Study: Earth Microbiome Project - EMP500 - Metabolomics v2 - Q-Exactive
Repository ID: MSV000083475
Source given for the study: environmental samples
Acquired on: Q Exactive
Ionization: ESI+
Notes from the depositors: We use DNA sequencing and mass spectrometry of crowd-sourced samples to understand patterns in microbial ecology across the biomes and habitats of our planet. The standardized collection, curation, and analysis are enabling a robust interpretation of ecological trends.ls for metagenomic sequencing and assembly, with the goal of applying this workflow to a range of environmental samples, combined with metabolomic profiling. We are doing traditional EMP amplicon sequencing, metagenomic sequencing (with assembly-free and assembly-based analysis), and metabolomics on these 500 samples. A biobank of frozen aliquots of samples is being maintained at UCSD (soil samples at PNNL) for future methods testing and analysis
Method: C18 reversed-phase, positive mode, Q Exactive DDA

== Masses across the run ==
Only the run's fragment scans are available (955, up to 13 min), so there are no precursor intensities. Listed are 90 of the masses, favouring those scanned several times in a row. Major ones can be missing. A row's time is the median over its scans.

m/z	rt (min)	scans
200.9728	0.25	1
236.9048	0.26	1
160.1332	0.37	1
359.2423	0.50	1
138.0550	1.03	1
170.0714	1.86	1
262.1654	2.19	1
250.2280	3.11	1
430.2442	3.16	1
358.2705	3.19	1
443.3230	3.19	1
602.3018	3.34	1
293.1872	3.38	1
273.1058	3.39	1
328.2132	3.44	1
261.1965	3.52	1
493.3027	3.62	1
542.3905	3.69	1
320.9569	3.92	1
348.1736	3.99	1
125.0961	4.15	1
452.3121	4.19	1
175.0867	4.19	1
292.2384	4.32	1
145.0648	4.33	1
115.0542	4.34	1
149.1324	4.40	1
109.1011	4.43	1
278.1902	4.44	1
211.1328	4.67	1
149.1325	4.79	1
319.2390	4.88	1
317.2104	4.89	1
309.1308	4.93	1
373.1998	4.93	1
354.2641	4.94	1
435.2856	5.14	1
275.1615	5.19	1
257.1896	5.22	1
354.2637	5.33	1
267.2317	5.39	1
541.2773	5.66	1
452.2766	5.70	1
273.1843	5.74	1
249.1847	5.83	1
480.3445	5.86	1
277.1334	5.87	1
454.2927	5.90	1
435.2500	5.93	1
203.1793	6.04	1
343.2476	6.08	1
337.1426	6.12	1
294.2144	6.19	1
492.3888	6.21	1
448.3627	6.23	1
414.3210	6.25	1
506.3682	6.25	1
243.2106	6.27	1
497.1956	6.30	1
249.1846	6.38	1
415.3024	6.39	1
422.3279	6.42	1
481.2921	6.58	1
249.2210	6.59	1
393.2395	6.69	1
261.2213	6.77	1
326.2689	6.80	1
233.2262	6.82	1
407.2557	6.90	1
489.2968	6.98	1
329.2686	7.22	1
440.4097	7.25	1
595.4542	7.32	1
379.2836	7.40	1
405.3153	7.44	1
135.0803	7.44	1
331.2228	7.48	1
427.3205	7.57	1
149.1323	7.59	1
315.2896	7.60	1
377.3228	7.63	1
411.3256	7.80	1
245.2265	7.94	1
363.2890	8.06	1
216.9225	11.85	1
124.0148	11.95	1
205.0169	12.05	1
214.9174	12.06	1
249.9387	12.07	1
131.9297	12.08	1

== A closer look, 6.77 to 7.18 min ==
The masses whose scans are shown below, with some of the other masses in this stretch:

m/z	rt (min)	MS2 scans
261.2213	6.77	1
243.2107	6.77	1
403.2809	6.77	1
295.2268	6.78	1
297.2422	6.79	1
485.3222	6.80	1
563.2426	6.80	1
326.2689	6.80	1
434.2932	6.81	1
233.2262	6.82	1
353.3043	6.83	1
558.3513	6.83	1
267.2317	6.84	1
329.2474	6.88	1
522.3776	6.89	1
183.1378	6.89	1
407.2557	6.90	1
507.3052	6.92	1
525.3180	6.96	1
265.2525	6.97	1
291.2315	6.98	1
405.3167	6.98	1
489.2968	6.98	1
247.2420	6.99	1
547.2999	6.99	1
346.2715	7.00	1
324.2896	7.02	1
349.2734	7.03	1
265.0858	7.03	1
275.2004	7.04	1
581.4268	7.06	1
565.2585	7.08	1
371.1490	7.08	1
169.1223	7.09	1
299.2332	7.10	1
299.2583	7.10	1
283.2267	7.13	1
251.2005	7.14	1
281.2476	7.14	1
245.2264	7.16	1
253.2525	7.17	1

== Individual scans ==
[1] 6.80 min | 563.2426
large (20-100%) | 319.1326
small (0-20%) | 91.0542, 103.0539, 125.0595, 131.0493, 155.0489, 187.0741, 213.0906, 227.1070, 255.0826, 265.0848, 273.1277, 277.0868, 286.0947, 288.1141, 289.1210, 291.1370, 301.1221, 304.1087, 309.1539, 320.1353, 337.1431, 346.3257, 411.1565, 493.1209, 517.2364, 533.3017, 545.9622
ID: Tentative composition C36H35O6+.
Peak assignments: 517.2364: C35H33O4+ loss of CH2O2; 337.1431: C21H21O4+; 319.1326: C21H19O3+; 301.1221: C21H17O2+; 291.1370: C20H19O2+; 273.1277: C20H17O+; 227.1070: C15H15O2+; 213.0906: C14H13O2+; 155.0489: C11H7O+; 131.0493: C9H7O+; 125.0595: C7H9O2+; 103.0539: C8H7+; 91.0542: C7H7+

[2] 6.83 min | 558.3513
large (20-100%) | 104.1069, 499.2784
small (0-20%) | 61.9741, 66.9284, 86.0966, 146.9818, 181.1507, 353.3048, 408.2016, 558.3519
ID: Tentatively the lipid LPC 19:1 (C27H54NO7P, [M+Na]+).
Peak assignments: 558.3519: C27H54NNaO7P+ precursor; 499.2784: C24H45NaO7P+ loss of C3H9N; 353.3048: C22H41O3+; 146.9818: C2H5NaO4P+; 104.1069: C5H14NO+; 86.0966: C5H12N+

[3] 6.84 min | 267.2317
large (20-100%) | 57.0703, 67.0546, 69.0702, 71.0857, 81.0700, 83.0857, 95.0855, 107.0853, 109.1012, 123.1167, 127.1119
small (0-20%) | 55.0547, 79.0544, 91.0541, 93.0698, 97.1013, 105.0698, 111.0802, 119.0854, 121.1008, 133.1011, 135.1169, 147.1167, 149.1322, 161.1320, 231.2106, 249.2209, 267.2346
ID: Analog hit: 8-hydroxy-8-(3-octyloxiran-2-yl)octanoic acid | CCCCCCCCC1OC1C(O)CCCCCCC(=O)O | [M+H-2H2O]+ | delta -12.0000 | -C. 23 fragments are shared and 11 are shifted. That gives C17H31O2+. Treat the relationship as a lead only.
Peak assignments: 267.2346: C17H31O2+ precursor; 249.2209: C17H29O+ loss of H2O; 231.2106: C17H27+ loss of 2 H2O; 149.1322: C11H17+; 135.1169: C10H15+; 133.1011: C10H13+; 123.1167: C9H15+; 121.1008: C9H13+; 119.0854: C9H11+; 111.0802: C7H11O+; 109.1012: C8H13+; 107.0853: C8H11+; 105.0698: C8H9+; 97.1013: C7H13+; 95.0855: C7H11+; 93.0698: C7H9+; 91.0541: C7H7+; 83.0857: C6H11+; 81.0700: C6H9+; 79.0544: C6H7+; 71.0857: C5H11+; 69.0702: C5H9+; 67.0546: C5H7+; 57.0703: C4H9+; 55.0547: C4H7+

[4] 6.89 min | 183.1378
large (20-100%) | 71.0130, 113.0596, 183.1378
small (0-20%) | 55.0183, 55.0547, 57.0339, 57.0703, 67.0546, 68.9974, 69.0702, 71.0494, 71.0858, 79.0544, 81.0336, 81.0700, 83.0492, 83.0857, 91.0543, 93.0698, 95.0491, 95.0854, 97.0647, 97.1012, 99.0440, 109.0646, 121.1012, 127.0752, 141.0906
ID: Composition C11H19O2+; not identified further.
Peak assignments: 183.1378: C11H19O2+ precursor; 127.0752: C7H11O2+ loss of C4H8; 113.0596: C6H9O2+ loss of C5H10; 99.0440: C5H7O2+ loss of C6H12; 97.1012: C7H13+ loss of C4H6O2; 97.0647: C6H9O+ loss of C5H10O; 95.0854: C7H11+ loss of C4H8O2; 95.0491: C6H7O+ loss of C5H12O; 93.0698: C7H9+ loss of C4H10O2; 83.0492: C5H7O+; 81.0700: C6H9+; 81.0336: C5H5O+; 79.0544: C6H7+; 71.0858: C5H11+; 71.0494: C4H7O+; 71.0130: C3H3O2+; 69.0702: C5H9+; 68.9974: C3HO2+; 67.0546: C5H7+; 57.0703: C4H9+; 57.0339: C3H5O+; 55.0547: C4H7+

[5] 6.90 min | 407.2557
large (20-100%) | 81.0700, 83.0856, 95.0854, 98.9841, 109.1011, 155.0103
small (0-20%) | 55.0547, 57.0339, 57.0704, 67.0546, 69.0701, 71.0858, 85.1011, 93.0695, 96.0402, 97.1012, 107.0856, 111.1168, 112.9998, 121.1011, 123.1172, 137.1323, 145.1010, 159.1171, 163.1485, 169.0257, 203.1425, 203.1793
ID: Composition C20H40O6P+; not identified further. Likely class: Glycerophospholipids.
Peak assignments: 169.0257: C4H10O5P+; 155.0103: C3H8O5P+; 123.1172: C9H15+; 112.9998: CH6O4P+; 109.1011: C8H13+; 98.9841: H4O4P+; 97.1012: C7H13+; 95.0854: C7H11+; 85.1011: C6H13+; 83.0856: C6H11+; 81.0700: C6H9+; 71.0858: C5H11+; 69.0701: C5H9+; 67.0546: C5H7+; 57.0704: C4H9+; 55.0547: C4H7+

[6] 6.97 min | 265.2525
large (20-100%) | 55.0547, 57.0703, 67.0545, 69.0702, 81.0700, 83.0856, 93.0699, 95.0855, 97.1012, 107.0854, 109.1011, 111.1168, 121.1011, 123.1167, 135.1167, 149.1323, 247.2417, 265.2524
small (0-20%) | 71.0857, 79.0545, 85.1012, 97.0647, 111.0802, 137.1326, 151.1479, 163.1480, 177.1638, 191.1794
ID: Lipid FA 18:1 (C18H34O2, [M+H-H2O]+), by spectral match. Double-bond position and branching are not determined. Class: fatty acid.
Peak assignments: 265.2524: C18H33O+ precursor; 247.2417: C18H31+ loss of H2O; 191.1794: C14H23+ loss of C4H10O; 177.1638: C13H21+ loss of C5H12O; 163.1480: C12H19+; 151.1479: C11H19+; 149.1323: C11H17+; 137.1326: C10H17+; 135.1167: C10H15+; 123.1167: C9H15+; 121.1011: C9H13+; 111.1168: C8H15+; 111.0802: C7H11O+; 109.1011: C8H13+; 107.0854: C8H11+; 97.1012: C7H13+; 97.0647: C6H9O+; 95.0855: C7H11+; 93.0699: C7H9+; 85.1012: C6H13+; 83.0856: C6H11+; 81.0700: C6H9+; 79.0545: C6H7+; 71.0857: C5H11+; 69.0702: C5H9+; 67.0545: C5H7+; 57.0703: C4H9+; 55.0547: C4H7+

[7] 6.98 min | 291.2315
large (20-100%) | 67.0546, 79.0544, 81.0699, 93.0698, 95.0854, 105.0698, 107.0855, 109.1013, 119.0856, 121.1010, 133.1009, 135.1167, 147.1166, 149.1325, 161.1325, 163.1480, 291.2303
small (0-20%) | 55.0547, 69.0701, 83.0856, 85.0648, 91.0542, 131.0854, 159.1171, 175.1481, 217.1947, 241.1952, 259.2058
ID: Composition C19H31O2+; not identified further. Likely class: Fatty Acyls.
Peak assignments: 291.2303: C19H31O2+ precursor; 259.2058: C18H27O+ loss of CH4O; 241.1952: C18H25+; 217.1947: C16H25+ loss of C3H6O2; 175.1481: C13H19+; 163.1480: C12H19+; 161.1325: C12H17+; 159.1171: C12H15+; 149.1325: C11H17+; 147.1166: C11H15+; 135.1167: C10H15+; 133.1009: C10H13+; 131.0854: C10H11+; 121.1010: C9H13+; 119.0856: C9H11+; 109.1013: C8H13+; 107.0855: C8H11+; 105.0698: C8H9+; 95.0854: C7H11+; 93.0698: C7H9+; 91.0542: C7H7+; 85.0648: C5H9O+; 83.0856: C6H11+; 81.0699: C6H9+; 79.0544: C6H7+; 69.0701: C5H9+; 67.0546: C5H7+; 55.0547: C4H7+

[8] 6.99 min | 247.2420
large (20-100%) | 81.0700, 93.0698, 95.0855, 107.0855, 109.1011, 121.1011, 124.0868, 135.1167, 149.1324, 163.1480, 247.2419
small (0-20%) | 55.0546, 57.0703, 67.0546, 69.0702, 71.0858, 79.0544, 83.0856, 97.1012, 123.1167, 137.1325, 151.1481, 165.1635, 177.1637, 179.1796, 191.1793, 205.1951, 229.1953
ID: Elutes with scan 6, and the two masses fit one molecule, C18H34O2, as [M+H-H2O]+ there and [M+H-2H2O]+ here. That would make the ion C18H31+.
Peak assignments: 247.2419: C18H31+ precursor; 205.1951: C15H25+ loss of C3H6; 191.1793: C14H23+ loss of C4H8; 179.1796: C13H23+ loss of C5H8; 177.1637: C13H21+ loss of C5H10; 165.1635: C12H21+ loss of C6H10; 163.1480: C12H19+ loss of C6H12; 151.1481: C11H19+ loss of C7H12; 149.1324: C11H17+ loss of C7H14; 137.1325: C10H17+; 135.1167: C10H15+; 123.1167: C9H15+; 121.1011: C9H13+; 109.1011: C8H13+; 107.0855: C8H11+; 97.1012: C7H13+; 95.0855: C7H11+; 93.0698: C7H9+; 83.0856: C6H11+; 81.0700: C6H9+; 79.0544: C6H7+; 71.0858: C5H11+; 69.0702: C5H9+; 67.0546: C5H7+; 57.0703: C4H9+; 55.0546: C4H7+

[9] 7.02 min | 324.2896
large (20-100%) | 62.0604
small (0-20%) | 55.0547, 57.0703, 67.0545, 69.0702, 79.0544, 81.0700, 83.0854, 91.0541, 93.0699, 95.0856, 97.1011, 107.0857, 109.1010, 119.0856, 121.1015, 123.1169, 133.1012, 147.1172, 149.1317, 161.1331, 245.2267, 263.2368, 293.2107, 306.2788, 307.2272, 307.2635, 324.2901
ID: Lipid NAE 18:2 (C20H37NO2, [M+H]+); chains and positions are not fixed.
Peak assignments: 324.2901: C20H38NO2+ precursor; 307.2635: C20H35O2+ loss of NH3; 306.2788: C20H36NO+ loss of H2O; 109.1010: C8H13+; 95.0856: C7H11+; 83.0854: C6H11+; 81.0700: C6H9+; 69.0702: C5H9+; 67.0545: C5H7+; 62.0604: C2H8NO+

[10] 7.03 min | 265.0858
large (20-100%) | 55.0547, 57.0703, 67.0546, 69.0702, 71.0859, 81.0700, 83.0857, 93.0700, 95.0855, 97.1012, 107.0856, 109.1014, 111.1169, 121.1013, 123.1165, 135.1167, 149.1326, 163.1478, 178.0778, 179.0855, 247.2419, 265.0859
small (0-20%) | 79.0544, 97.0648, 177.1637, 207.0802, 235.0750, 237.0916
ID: Losses from the precursor: CO to 237.0916, CH2O to 235.0750, C3H2O3 to 179.0855. Tentative formulas, best first: C17H13O3+, score 0.80. If C17H13O3+: assigned ions: 237.0916 C16H13O2+, 235.0750 C16H11O2+, 207.0802 C15H11O+, 179.0855 C14H11+, 79.0544 C6H7+, 67.0546 C5H7+.

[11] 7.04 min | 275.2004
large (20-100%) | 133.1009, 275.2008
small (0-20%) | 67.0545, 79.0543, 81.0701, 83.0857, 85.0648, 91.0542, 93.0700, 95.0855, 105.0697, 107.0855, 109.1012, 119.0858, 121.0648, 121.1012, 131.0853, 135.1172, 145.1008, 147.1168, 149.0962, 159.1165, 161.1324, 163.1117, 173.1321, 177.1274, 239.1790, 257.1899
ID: Composition C18H27O2+; not identified further. Likely class: Fatty Acyls.
Peak assignments: 275.2008: C18H27O2+ precursor; 257.1899: C18H25O+ loss of H2O; 239.1790: C18H23+ loss of 2 H2O; 177.1274: C12H17O+ loss of C6H10O; 173.1321: C13H17+; 163.1117: C11H15O+; 161.1324: C12H17+; 159.1165: C12H15+; 149.0962: C10H13O+; 147.1168: C11H15+; 145.1008: C11H13+; 135.1172: C10H15+; 133.1009: C10H13+; 131.0853: C10H11+; 121.1012: C9H13+; 121.0648: C8H9O+; 119.0858: C9H11+; 109.1012: C8H13+; 107.0855: C8H11+; 105.0697: C8H9+; 95.0855: C7H11+; 93.0700: C7H9+; 91.0542: C7H7+; 85.0648: C5H9O+; 83.0857: C6H11+; 81.0701: C6H9+; 79.0543: C6H7+; 67.0545: C5H7+

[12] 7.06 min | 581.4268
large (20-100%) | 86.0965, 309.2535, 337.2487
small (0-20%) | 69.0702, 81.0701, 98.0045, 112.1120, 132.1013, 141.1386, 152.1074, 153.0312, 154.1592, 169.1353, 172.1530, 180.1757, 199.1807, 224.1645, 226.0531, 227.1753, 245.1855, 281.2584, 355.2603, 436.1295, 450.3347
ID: Tentative composition C31H57N4O6+.
Peak assignments: 355.2603: C19H35N2O4+; 337.2487: C19H33N2O3+; 309.2535: C18H33N2O2+; 281.2584: C17H33N2O+; 245.1855: C12H25N2O3+; 227.1753: C12H23N2O2+; 224.1645: C13H22NO2+; 199.1807: C11H23N2O+; 152.1074: C9H14NO+; 141.1386: C8H17N2+; 112.1120: C7H14N+; 86.0965: C5H12N+; 69.0702: C5H9+

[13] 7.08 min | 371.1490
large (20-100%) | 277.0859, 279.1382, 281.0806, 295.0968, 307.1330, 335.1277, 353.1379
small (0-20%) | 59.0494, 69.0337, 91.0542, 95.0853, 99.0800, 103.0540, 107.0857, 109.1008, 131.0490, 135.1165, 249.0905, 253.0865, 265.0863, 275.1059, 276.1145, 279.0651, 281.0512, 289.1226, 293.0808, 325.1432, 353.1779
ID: Composition C21H23O6+; not identified further.
Peak assignments: 353.1379: C21H21O5+ loss of H2O; 335.1277: C21H19O4+ loss of 2 H2O; 325.1432: C20H21O4+ loss of CH2O2; 307.1330: C20H19O3+ loss of CH2O2 + H2O; 295.0968: C18H15O4+ loss of C3H8O2; 293.0808: C18H13O4+; 289.1226: C20H17O2+; 281.0806: C17H13O4+ loss of C4H10O2; 279.1382: C19H19O2+ loss of C2H4O4; 277.0859: C18H13O3+; 275.1059: C19H15O2+; 265.0863: C17H13O3+; 253.0865: C16H13O3+; 249.0905: C17H13O2+; 131.0490: C9H7O+; 109.1008: C8H13+; 103.0540: C8H7+; 99.0800: C6H11O+; 95.0853: C7H11+; 91.0542: C7H7+; 59.0494: C3H7O+

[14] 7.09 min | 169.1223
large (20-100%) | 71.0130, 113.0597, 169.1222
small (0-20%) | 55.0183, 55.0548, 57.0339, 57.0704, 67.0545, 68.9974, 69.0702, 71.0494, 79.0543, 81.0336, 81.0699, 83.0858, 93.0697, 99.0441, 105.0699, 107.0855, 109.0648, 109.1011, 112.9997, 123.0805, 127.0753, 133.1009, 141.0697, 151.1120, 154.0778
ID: Composition C10H17O2+; not identified further.
Peak assignments: 169.1222: C10H17O2+ precursor; 151.1120: C10H15O+ loss of H2O; 133.1009: C10H13+ loss of 2 H2O; 127.0753: C7H11O2+ loss of C3H6; 123.0805: C8H11O+ loss of C2H6O; 113.0597: C6H9O2+ loss of C4H8; 109.1011: C8H13+ loss of C2H4O2; 109.0648: C7H9O+ loss of C3H8O; 107.0855: C8H11+ loss of C2H6O2; 105.0699: C8H9+; 99.0441: C5H7O2+ loss of C5H10; 93.0697: C7H9+ loss of C3H8O2; 83.0858: C6H11+ loss of C4H6O2; 81.0699: C6H9+ loss of C4H8O2; 81.0336: C5H5O+ loss of C5H12O; 79.0543: C6H7+ loss of C4H10O2; 71.0494: C4H7O+ loss of C6H10O; 71.0130: C3H3O2+ loss of C7H14; 69.0702: C5H9+; 68.9974: C3HO2+; 67.0545: C5H7+; 57.0704: C4H9+; 57.0339: C3H5O+; 55.0548: C4H7+; 55.0183: C3H3O+

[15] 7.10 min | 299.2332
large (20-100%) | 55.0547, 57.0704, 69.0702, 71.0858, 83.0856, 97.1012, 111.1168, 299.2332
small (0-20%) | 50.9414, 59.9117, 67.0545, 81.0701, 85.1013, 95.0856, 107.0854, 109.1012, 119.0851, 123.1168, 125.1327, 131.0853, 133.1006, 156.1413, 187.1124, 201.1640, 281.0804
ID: Tentative composition C16H31N2O3+.
Peak assignments: 299.2332: C16H31N2O3+ precursor; 125.1327: C9H17+; 111.1168: C8H15+; 107.0854: C8H11+; 97.1012: C7H13+; 95.0856: C7H11+; 85.1013: C6H13+; 83.0856: C6H11+; 81.0701: C6H9+; 71.0858: C5H11+; 69.0702: C5H9+; 67.0545: C5H7+; 57.0704: C4H9+; 55.0547: C4H7+

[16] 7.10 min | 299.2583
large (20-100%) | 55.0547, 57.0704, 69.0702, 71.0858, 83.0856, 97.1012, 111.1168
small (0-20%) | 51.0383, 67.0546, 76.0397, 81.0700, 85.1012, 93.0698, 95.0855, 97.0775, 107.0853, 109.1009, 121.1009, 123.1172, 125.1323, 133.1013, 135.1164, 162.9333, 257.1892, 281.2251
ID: Composition C18H35O3+; not identified further.
Peak assignments: 125.1323: C9H17+; 111.1168: C8H15+; 109.1009: C8H13+; 97.1012: C7H13+; 95.0855: C7H11+; 85.1012: C6H13+; 83.0856: C6H11+; 81.0700: C6H9+; 71.0858: C5H11+; 69.0702: C5H9+; 67.0546: C5H7+; 57.0704: C4H9+; 55.0547: C4H7+

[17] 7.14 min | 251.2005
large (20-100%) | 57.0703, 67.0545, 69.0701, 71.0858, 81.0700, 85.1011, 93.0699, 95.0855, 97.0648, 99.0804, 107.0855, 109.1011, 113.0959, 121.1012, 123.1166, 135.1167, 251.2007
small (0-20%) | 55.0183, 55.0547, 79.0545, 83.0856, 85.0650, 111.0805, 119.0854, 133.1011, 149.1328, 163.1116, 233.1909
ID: Composition C16H27O2+; not identified further.
Peak assignments: 251.2007: C16H27O2+ precursor; 233.1909: C16H25O+ loss of H2O; 163.1116: C11H15O+ loss of C5H12O; 149.1328: C11H17+; 135.1167: C10H15+; 133.1011: C10H13+; 123.1166: C9H15+; 121.1012: C9H13+; 119.0854: C9H11+; 113.0959: C7H13O+; 111.0805: C7H11O+; 109.1011: C8H13+; 107.0855: C8H11+; 99.0804: C6H11O+; 97.0648: C6H9O+; 95.0855: C7H11+; 93.0699: C7H9+; 85.1011: C6H13+; 85.0650: C5H9O+; 83.0856: C6H11+; 81.0700: C6H9+; 79.0545: C6H7+; 71.0858: C5H11+; 69.0701: C5H9+; 67.0545: C5H7+; 57.0703: C4H9+; 55.0547: C4H7+; 55.0183: C3H3O+

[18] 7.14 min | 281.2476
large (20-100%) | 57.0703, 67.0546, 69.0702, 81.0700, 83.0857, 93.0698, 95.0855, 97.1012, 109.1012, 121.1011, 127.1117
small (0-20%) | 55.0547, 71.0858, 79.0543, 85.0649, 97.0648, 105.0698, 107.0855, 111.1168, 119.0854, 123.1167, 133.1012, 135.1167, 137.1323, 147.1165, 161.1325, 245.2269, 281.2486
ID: Composition C18H33O2+; not identified further. Likely class: Fatty Acyls.
Peak assignments: 281.2486: C18H33O2+ precursor; 245.2269: C18H29+ loss of 2 H2O; 147.1165: C11H15+; 137.1323: C10H17+; 135.1167: C10H15+; 133.1012: C10H13+; 127.1117: C8H15O+; 123.1167: C9H15+; 121.1011: C9H13+; 119.0854: C9H11+; 111.1168: C8H15+; 109.1012: C8H13+; 107.0855: C8H11+; 105.0698: C8H9+; 97.1012: C7H13+; 97.0648: C6H9O+; 95.0855: C7H11+; 93.0698: C7H9+; 85.0649: C5H9O+; 83.0857: C6H11+; 81.0700: C6H9+; 79.0543: C6H7+; 71.0858: C5H11+; 69.0702: C5H9+; 67.0546: C5H7+; 57.0703: C4H9+; 55.0547: C4H7+

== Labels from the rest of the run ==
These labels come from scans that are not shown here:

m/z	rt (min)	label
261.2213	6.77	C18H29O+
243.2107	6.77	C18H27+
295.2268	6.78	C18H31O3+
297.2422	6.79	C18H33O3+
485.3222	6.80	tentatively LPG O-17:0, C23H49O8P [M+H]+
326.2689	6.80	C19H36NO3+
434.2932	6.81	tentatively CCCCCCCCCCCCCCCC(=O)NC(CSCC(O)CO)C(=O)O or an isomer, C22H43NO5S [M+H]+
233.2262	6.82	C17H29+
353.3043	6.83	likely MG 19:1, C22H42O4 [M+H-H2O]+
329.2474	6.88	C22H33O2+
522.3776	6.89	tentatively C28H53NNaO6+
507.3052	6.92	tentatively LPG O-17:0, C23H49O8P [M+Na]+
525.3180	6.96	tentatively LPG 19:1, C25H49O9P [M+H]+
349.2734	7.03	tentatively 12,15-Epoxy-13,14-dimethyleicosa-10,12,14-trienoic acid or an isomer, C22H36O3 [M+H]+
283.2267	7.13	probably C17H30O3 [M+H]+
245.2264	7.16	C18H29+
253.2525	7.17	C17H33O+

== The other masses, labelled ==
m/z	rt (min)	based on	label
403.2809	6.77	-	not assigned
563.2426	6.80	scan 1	tentatively C36H35O6+
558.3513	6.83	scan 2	tentatively LPC 19:1, C27H54NO7P [M+Na]+
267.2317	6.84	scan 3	C17H31O2+
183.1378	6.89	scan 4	C11H19O2+
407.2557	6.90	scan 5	C20H40O6P+
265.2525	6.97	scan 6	putatively FA 18:1, C18H34O2 [M+H-H2O]+
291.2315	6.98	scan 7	C19H31O2+
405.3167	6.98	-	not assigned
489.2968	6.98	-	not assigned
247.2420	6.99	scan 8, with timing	probably [M+H-2H2O]+ of the molecule that gives 265.2525 (putatively FA 18:1)
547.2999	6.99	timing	probably [M+Na]+ of the molecule that gives 525.3180 (tentatively LPG 19:1)
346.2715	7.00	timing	probably [M+Na]+ of the molecule that gives 324.2896 (NAE 18:2)
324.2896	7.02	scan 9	NAE 18:2, C20H37NO2 [M+H]+
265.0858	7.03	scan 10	not assigned
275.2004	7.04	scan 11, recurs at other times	C18H27O2+ (perhaps background, or a peak's tail)
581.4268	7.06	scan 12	tentatively C31H57N4O6+
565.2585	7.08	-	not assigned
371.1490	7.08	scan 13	C21H23O6+
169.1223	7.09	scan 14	C10H17O2+
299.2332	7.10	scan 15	tentatively C16H31N2O3+
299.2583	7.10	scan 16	C18H35O3+
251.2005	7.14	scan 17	C16H27O2+
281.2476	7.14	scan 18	C18H33O2+

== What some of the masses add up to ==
- At 6.96 min, 2 masses probably come from one molecule, tentatively LPG 19:1 (C25H49O9P): 525.3180 [M+H]+ and 547.2999 [M+Na]+.
- At 6.97 min, 2 masses probably come from one molecule, putatively FA 18:1 (C18H34O2): 265.2525 [M+H-H2O]+ and 247.2420 [M+H-2H2O]+.
- At 7.02 min, 2 masses probably come from one molecule, NAE 18:2 (C20H37NO2): 324.2896 [M+H]+ and 346.2715 [M+Na]+.